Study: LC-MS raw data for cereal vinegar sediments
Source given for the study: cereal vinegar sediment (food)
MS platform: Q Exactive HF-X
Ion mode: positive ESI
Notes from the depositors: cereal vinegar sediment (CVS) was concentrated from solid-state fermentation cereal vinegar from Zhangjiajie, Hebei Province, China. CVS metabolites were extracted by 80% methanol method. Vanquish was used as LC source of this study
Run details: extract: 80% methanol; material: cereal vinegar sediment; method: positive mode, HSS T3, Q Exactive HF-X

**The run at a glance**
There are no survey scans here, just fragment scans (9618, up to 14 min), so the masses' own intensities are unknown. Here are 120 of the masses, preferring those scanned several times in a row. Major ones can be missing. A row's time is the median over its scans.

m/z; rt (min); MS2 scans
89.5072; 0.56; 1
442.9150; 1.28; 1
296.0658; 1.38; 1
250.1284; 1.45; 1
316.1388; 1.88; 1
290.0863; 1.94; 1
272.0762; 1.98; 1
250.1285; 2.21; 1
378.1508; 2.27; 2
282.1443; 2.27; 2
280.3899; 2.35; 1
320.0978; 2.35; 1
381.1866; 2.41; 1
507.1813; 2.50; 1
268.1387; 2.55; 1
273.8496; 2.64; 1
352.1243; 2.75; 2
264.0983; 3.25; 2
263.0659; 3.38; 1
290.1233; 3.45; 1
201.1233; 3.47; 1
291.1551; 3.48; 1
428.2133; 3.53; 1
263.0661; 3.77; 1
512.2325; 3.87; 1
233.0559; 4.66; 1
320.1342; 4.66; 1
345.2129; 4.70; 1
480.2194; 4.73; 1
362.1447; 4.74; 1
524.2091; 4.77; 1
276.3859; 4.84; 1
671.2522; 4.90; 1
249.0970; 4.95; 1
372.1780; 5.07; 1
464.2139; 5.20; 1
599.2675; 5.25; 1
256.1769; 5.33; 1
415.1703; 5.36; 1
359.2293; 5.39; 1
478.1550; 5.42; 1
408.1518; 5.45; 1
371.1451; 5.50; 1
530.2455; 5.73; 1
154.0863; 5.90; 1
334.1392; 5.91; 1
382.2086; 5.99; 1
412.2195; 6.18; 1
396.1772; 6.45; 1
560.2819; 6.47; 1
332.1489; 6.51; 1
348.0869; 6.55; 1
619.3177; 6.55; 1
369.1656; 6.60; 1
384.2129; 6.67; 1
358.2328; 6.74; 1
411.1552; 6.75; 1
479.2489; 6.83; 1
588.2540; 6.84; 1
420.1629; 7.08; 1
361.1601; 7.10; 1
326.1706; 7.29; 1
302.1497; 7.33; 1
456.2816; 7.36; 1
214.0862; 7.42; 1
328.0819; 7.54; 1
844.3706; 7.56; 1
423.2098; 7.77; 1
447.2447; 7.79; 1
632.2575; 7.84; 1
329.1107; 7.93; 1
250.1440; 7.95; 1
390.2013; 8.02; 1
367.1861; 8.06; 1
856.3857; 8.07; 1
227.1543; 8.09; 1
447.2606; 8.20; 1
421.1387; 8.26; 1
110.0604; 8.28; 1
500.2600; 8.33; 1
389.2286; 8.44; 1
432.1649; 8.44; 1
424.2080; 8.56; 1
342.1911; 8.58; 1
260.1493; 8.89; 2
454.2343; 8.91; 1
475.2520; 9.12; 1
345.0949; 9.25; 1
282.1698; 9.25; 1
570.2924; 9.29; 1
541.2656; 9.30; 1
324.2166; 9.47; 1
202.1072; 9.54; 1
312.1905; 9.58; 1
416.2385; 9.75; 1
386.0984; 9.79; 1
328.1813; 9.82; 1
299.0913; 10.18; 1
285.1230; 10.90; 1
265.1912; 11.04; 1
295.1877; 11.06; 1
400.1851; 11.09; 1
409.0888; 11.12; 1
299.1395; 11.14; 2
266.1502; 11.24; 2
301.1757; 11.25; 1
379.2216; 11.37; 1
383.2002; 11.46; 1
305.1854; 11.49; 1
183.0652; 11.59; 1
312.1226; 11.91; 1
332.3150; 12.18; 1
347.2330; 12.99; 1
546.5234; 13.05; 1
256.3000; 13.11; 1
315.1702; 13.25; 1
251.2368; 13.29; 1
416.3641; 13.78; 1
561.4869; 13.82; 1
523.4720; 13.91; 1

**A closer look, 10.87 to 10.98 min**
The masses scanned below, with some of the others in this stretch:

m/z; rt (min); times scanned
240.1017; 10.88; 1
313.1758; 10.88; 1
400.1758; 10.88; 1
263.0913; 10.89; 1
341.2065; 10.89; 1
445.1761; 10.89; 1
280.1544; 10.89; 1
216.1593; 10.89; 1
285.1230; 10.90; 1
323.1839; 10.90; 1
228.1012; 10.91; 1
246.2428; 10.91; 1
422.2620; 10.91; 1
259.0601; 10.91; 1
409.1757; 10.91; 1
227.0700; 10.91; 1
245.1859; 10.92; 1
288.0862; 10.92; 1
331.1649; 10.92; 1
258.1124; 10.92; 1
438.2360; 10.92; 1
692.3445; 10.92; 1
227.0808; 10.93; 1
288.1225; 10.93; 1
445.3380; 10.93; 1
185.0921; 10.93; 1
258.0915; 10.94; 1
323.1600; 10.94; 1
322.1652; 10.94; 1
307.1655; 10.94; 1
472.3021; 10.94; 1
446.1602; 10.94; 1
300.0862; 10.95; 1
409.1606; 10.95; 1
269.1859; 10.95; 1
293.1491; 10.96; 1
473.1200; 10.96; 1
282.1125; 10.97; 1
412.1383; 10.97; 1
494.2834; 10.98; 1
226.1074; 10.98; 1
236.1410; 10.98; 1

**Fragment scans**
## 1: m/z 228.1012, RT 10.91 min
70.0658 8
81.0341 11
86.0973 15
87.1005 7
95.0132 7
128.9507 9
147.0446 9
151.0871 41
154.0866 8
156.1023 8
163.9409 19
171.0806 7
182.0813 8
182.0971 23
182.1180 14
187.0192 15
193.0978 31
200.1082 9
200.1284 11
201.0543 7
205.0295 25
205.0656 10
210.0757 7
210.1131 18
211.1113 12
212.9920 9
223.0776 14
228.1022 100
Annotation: Composition C14H14NO2+; not identified further. May be an in-source fragment.

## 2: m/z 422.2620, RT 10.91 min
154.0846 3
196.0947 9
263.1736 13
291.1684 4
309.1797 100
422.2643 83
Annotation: C20H37N3NaO5+; most likely C20H37N3O5 as [M+Na]+. No structure assigned. Estimated probability 0.97.
Assigned peaks:
263.1736 C13H24N2NaO2+
291.1684 C14H24N2NaO3+
309.1797 C14H26N2NaO4+
422.2643 precursor

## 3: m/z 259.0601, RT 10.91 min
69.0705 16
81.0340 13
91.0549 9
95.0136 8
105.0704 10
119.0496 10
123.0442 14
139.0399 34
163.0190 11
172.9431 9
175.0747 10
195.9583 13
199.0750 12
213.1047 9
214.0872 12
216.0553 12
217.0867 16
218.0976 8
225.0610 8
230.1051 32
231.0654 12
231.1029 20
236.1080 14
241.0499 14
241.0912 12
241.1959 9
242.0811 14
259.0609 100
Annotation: Precursor loses H2O to 241.0499, CO to 231.0654, HNCO to 216.0553. Small ions: 139.0399 C7H7O3+, 105.0704 C8H9+, 95.0136 C5H3O2+, 91.0549 C7H7+, 81.0340 C5H5O+, 69.0705 C5H9+.

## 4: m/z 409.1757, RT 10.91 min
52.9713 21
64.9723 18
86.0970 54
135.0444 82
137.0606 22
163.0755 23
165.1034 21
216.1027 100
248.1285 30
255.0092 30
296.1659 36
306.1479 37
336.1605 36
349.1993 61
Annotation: Tentative composition C23H25N2O5+. Estimated probability 0.69.
Structure candidates for C23H24N2O5 [M+H]+, most likely first:
11% COc1ccc(C(=O)NC(=Cc2ccc3c(c2)OCO3)C(=O)N2CCCCC2)cc1
6% COc1ccccc1C(=O)NC(=Cc1ccc2c(c1)OCO2)C(=O)N1CCCCC1
83% not listed
Assigned peaks:
86.0970 C5H12N+
135.0444 C8H7O2+
137.0606 C8H9O2+
163.0755 C10H11O2+
165.1034 C9H13N2O+
216.1027 C13H14NO2+
248.1285 C14H18NO3+
296.1659 C19H22NO2+
306.1479 C17H22O5+•
336.1605 C21H22NO3+ (C2H3NO2 lost)

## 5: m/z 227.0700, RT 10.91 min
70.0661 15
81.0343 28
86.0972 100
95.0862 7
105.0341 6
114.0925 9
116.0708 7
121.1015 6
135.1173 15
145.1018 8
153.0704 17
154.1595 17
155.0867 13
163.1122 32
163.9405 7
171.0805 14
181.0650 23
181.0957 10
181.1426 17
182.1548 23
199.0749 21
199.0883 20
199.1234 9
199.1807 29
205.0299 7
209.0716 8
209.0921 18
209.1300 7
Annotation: Precursor loses CO to 199.0749, CH2O2 to 181.0650, C2H2O3 to 153.0704. Small ions: 155.0867 C12H11+, 116.0708 C5H10NO2+, 86.0972 C5H12N+, 81.0343 C5H5O+, 70.0661 C4H8N+.

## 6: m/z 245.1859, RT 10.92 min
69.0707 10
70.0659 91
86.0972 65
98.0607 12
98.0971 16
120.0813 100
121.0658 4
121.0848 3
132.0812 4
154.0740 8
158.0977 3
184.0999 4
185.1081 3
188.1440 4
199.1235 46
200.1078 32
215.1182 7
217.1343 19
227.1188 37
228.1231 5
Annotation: C12H25N2O3+; most likely C12H24N2O3 as [M+H]+. No structure assigned. Estimated probability 0.91. Likely class: Carboxylic acids and derivatives.
Structure candidates for C12H24N2O3 [M+H]+, most likely first:
8% Isoleucylisoleucine, CCC(C)C(N)C(=O)NC(C(=O)O)C(C)CC
6% H-Leu-Ile-OH, CCC(C)C(NC(=O)C(N)CC(C)C)C(=O)O
5% Leucylleucine, CC(C)CC(N)C(=O)NC(CC(C)C)C(=O)O
4% H-Ile-Leu-OH, CCC(C)C(N)C(=O)NC(CC(C)C)C(=O)O
77% not listed
Assigned peaks:
69.0707 C5H9+
70.0659 C4H8N+
86.0972 C5H12N+
98.0607 C5H8NO+
98.0971 C6H12N+
120.0813 C8H10N+
121.0658 C8H9O+

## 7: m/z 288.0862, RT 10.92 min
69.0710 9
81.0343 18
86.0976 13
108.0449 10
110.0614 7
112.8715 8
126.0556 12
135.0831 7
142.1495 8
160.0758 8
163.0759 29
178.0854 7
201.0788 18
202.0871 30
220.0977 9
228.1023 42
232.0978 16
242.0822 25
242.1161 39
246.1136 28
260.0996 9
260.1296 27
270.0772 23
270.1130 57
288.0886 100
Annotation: Tentative composition C15H14NO5+. This spectrum alone may not be enough to confirm it. Estimated probability 0.57.
Assigned peaks:
69.0710 C5H9+
81.0343 C5H5O+
108.0449 C6H6NO+
110.0614 C6H8NO+
126.0556 C6H8NO2+
160.0758 C10H10NO+
163.0759 C10H11O2+
201.0788 C12H11NO2+•
202.0871 C12H12NO2+ (C3H2O3 lost)
232.0978 C13H14NO3+ (C2O2 lost)
242.0822 C14H12NO3+ (CH2O2 lost)
270.0772 C15H12NO4+ (H2O lost)
288.0886 precursor

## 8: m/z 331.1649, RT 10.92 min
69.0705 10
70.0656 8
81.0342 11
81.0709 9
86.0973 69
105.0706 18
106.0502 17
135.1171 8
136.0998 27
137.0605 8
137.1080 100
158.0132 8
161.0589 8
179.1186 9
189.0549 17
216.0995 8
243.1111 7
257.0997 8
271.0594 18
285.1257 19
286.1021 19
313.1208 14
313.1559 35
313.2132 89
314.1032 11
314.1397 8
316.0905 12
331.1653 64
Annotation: Tentative composition C18H23N2O4+. Estimated probability 0.76.
Assigned peaks:
69.0705 C5H9+
70.0656 C4H8N+
81.0342 C5H5O+
81.0709 C6H9+
86.0973 C5H12N+
105.0706 C8H9+
106.0502 C3H8NO3+
135.1171 C10H15+
136.0998 C8H12N2+•
137.0605 C8H9O2+
137.1080 C8H13N2+
179.1186 C10H15N2O+
189.0549 C11H9O3+
285.1257 C16H17N2O3+ (C2H6O lost)
313.1559 C18H21N2O3+ (H2O lost)
314.1397 C18H20NO4+ (NH3 lost)
331.1653 precursor

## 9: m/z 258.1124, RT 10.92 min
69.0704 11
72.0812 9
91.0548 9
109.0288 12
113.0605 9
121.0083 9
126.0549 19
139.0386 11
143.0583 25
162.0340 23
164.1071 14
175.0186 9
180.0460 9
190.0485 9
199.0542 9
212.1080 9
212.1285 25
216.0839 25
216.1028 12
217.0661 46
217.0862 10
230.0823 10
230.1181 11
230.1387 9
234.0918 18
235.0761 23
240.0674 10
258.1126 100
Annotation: Tentative composition C15H16NO3+.

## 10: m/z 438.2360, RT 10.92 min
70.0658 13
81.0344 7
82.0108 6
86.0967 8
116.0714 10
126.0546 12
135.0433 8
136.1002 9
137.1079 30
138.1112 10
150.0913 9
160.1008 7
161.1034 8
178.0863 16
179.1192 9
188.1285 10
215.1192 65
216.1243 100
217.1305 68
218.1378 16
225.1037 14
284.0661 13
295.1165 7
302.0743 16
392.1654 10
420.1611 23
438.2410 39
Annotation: Comes out with scan 2, and together they fit one molecule, C20H37N3O5, as [M+Na]+ there and [M+K]+ here. Without that clue: Small ions: 137.1079 C8H13N2+, 116.0714 C5H10NO2+, 86.0967 C5H12N+, 81.0344 C5H5O+, 70.0658 C4H8N+.

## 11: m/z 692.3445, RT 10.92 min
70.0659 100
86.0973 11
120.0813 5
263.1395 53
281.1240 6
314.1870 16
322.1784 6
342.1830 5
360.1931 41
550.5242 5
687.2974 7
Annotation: Small ions: 120.0813 C8H10N+, 86.0973 C5H12N+, 70.0659 C4H8N+.

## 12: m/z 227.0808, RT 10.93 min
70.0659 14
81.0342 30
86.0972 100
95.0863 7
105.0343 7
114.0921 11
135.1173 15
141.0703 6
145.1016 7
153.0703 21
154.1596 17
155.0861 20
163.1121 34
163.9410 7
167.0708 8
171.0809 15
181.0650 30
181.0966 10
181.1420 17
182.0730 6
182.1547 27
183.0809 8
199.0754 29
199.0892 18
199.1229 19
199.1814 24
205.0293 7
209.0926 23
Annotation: Small ions: 155.0861 C12H11+, 141.0703 C11H9+, 114.0921 C6H12NO+, 95.0863 C7H11+, 86.0972 C5H12N+, 81.0342 C5H5O+, 70.0659 C4H8N+.

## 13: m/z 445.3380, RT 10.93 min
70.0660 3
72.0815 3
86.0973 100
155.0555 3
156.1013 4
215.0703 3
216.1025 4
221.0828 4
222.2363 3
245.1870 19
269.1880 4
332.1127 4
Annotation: Small ions: 86.0973 C5H12N+. Formula candidates: C22H45N4O5+, score 0.21.

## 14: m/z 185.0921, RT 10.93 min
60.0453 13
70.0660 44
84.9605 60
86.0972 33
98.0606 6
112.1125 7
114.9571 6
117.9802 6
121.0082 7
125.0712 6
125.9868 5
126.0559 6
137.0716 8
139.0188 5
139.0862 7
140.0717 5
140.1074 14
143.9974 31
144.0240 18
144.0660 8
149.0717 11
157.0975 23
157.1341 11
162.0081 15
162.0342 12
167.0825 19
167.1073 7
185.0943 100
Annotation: Composition C8H13N2O3+; not identified further.

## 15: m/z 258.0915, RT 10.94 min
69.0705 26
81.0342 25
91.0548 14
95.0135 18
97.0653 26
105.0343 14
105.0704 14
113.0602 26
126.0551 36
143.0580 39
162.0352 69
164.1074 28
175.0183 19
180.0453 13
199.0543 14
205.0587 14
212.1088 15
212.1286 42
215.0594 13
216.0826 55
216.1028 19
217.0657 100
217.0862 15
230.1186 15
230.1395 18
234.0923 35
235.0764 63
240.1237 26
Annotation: Reads as metal adduct ion. Estimated probability 0.51.

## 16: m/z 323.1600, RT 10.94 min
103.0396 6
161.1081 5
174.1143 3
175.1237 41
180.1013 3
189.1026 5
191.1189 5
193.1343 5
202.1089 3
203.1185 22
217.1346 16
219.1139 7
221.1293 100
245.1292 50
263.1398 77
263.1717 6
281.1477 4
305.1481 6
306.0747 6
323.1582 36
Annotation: Composition C16H23N2O5+; not identified further. Estimated probability 0.99.
Assigned peaks:
103.0396 C4H7O3+
161.1081 C10H13N2+
175.1237 C11H15N2+
189.1026 C11H13N2O+
191.1189 C11H15N2O+
193.1343 C11H17N2O+
203.1185 C12H15N2O+
217.1346 C13H17N2O+
219.1139 C12H15N2O2+
221.1293 C12H17N2O2+
245.1292 C14H17N2O2+ (C2H6O3 lost)
263.1398 C14H19N2O3+ (C2H4O2 lost)
323.1582 precursor

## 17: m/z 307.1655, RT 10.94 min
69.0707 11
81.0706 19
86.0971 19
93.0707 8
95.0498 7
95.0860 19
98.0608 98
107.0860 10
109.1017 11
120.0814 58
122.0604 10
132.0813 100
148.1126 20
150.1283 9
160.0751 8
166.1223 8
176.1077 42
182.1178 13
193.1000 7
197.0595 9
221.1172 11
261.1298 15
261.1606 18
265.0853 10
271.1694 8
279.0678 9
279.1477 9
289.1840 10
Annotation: C16H23N2O4+; most likely C16H22N2O4 as [M+H]+. No structure assigned. Estimated probability 0.85. Likely class: Carboxylic acids and derivatives.
Assigned peaks:
69.0707 C5H9+
81.0706 C6H9+
86.0971 C5H12N+
93.0707 C7H9+
95.0498 C6H7O+
95.0860 C7H11+
98.0608 C5H8NO+
107.0860 C8H11+
109.1017 C8H13+
120.0814 C8H10N+
122.0604 C7H8NO+
132.0813 C9H10N+
148.1126 C10H14N+
150.1283 C10H16N+
176.1077 C11H14NO+
182.1178 C10H16NO2+
261.1606 C15H21N2O2+ (CH2O2 lost)

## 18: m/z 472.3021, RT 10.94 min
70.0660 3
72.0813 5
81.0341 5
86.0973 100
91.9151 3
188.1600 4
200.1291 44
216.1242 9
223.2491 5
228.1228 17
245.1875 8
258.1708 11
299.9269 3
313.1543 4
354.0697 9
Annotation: C23H42N3O7+; most likely C23H41N3O7 as [M+H]+. No structure assigned. Estimated probability 0.93.
Assigned peaks:
72.0813 C4H10N+
81.0341 C5H5O+
86.0973 C5H12N+
200.1291 C10H18NO3+
216.1242 C10H18NO4+
245.1875 C12H25N2O3+
258.1708 C13H24NO4+

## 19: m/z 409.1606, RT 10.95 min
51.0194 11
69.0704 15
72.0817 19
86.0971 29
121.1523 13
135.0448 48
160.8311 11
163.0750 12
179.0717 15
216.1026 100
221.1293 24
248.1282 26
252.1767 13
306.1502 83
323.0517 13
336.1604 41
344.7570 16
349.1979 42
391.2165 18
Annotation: Small ions: 86.0971 C5H12N+, 72.0817 C4H10N+, 69.0704 C5H9+.

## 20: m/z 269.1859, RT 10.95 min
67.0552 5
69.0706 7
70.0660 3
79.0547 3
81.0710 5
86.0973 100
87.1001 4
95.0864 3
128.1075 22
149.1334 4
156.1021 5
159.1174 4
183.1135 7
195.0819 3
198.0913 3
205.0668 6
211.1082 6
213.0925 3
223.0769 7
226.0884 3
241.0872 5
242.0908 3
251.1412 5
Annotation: Tentative composition C14H25N2O3+. Estimated probability 0.85.
Assigned peaks:
67.0552 C5H7+
69.0706 C5H9+
81.0710 C6H9+
86.0973 C5H12N+
128.1075 C7H14NO+
156.1021 C8H14NO2+
183.1135 C9H15N2O2+ (C5H10O lost)
211.1082 C10H15N2O3+ (C4H10 lost)

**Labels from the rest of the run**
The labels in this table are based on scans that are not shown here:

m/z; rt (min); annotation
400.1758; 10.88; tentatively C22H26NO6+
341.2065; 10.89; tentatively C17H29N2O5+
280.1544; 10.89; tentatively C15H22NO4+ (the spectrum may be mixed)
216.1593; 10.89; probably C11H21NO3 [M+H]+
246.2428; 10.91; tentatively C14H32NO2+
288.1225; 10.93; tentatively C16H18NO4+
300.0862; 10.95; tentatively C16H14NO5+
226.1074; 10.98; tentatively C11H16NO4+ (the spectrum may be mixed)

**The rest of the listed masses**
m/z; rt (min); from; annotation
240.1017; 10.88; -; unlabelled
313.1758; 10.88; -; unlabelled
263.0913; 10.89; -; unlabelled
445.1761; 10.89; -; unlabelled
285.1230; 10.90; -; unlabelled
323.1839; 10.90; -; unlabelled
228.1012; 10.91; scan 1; probably C14H14NO2+
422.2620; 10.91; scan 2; probably C20H37N3O5 [M+Na]+
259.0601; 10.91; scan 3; unlabelled
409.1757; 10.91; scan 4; tentatively C23H25N2O5+
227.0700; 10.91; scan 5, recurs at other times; unlabelled (perhaps background, or a peak's tail)
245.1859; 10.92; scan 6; probably C12H24N2O3 [M+H]+
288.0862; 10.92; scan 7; tentatively C15H14NO5+
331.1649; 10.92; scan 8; tentatively C18H23N2O4+
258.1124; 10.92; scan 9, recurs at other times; tentatively C15H16NO3+ (perhaps background, or a peak's tail)
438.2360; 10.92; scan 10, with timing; probably [M+K]+ of the molecule that gives 422.2620 (C20H37N3O5)
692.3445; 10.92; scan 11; unlabelled
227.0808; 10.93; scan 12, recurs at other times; unlabelled (perhaps background, or a peak's tail)
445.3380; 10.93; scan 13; unlabelled
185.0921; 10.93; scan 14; probably C8H13N2O3+
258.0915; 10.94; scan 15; probably a metal adduct ion
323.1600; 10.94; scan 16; C16H23N2O5+
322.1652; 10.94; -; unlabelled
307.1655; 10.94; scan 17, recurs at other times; probably C16H22N2O4 [M+H]+ (perhaps background, or a peak's tail)
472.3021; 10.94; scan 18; probably C23H41N3O7 [M+H]+
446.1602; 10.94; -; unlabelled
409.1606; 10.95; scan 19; unlabelled
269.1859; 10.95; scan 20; tentatively C14H25N2O3+
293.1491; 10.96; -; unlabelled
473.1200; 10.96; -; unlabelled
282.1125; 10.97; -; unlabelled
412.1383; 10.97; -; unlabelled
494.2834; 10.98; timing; probably [M+Na]+ of the molecule that gives 472.3021 (C23H41N3O7)
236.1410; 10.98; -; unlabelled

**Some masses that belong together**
- At 10.91 min, 2 masses probably come from one molecule, C20H37N3O5: 422.2620 [M+Na]+ and 438.2360 [M+K]+.
- At 10.94 min, 2 masses probably come from one molecule, C23H41N3O7: 472.3021 [M+H]+ and 494.2834 [M+Na]+.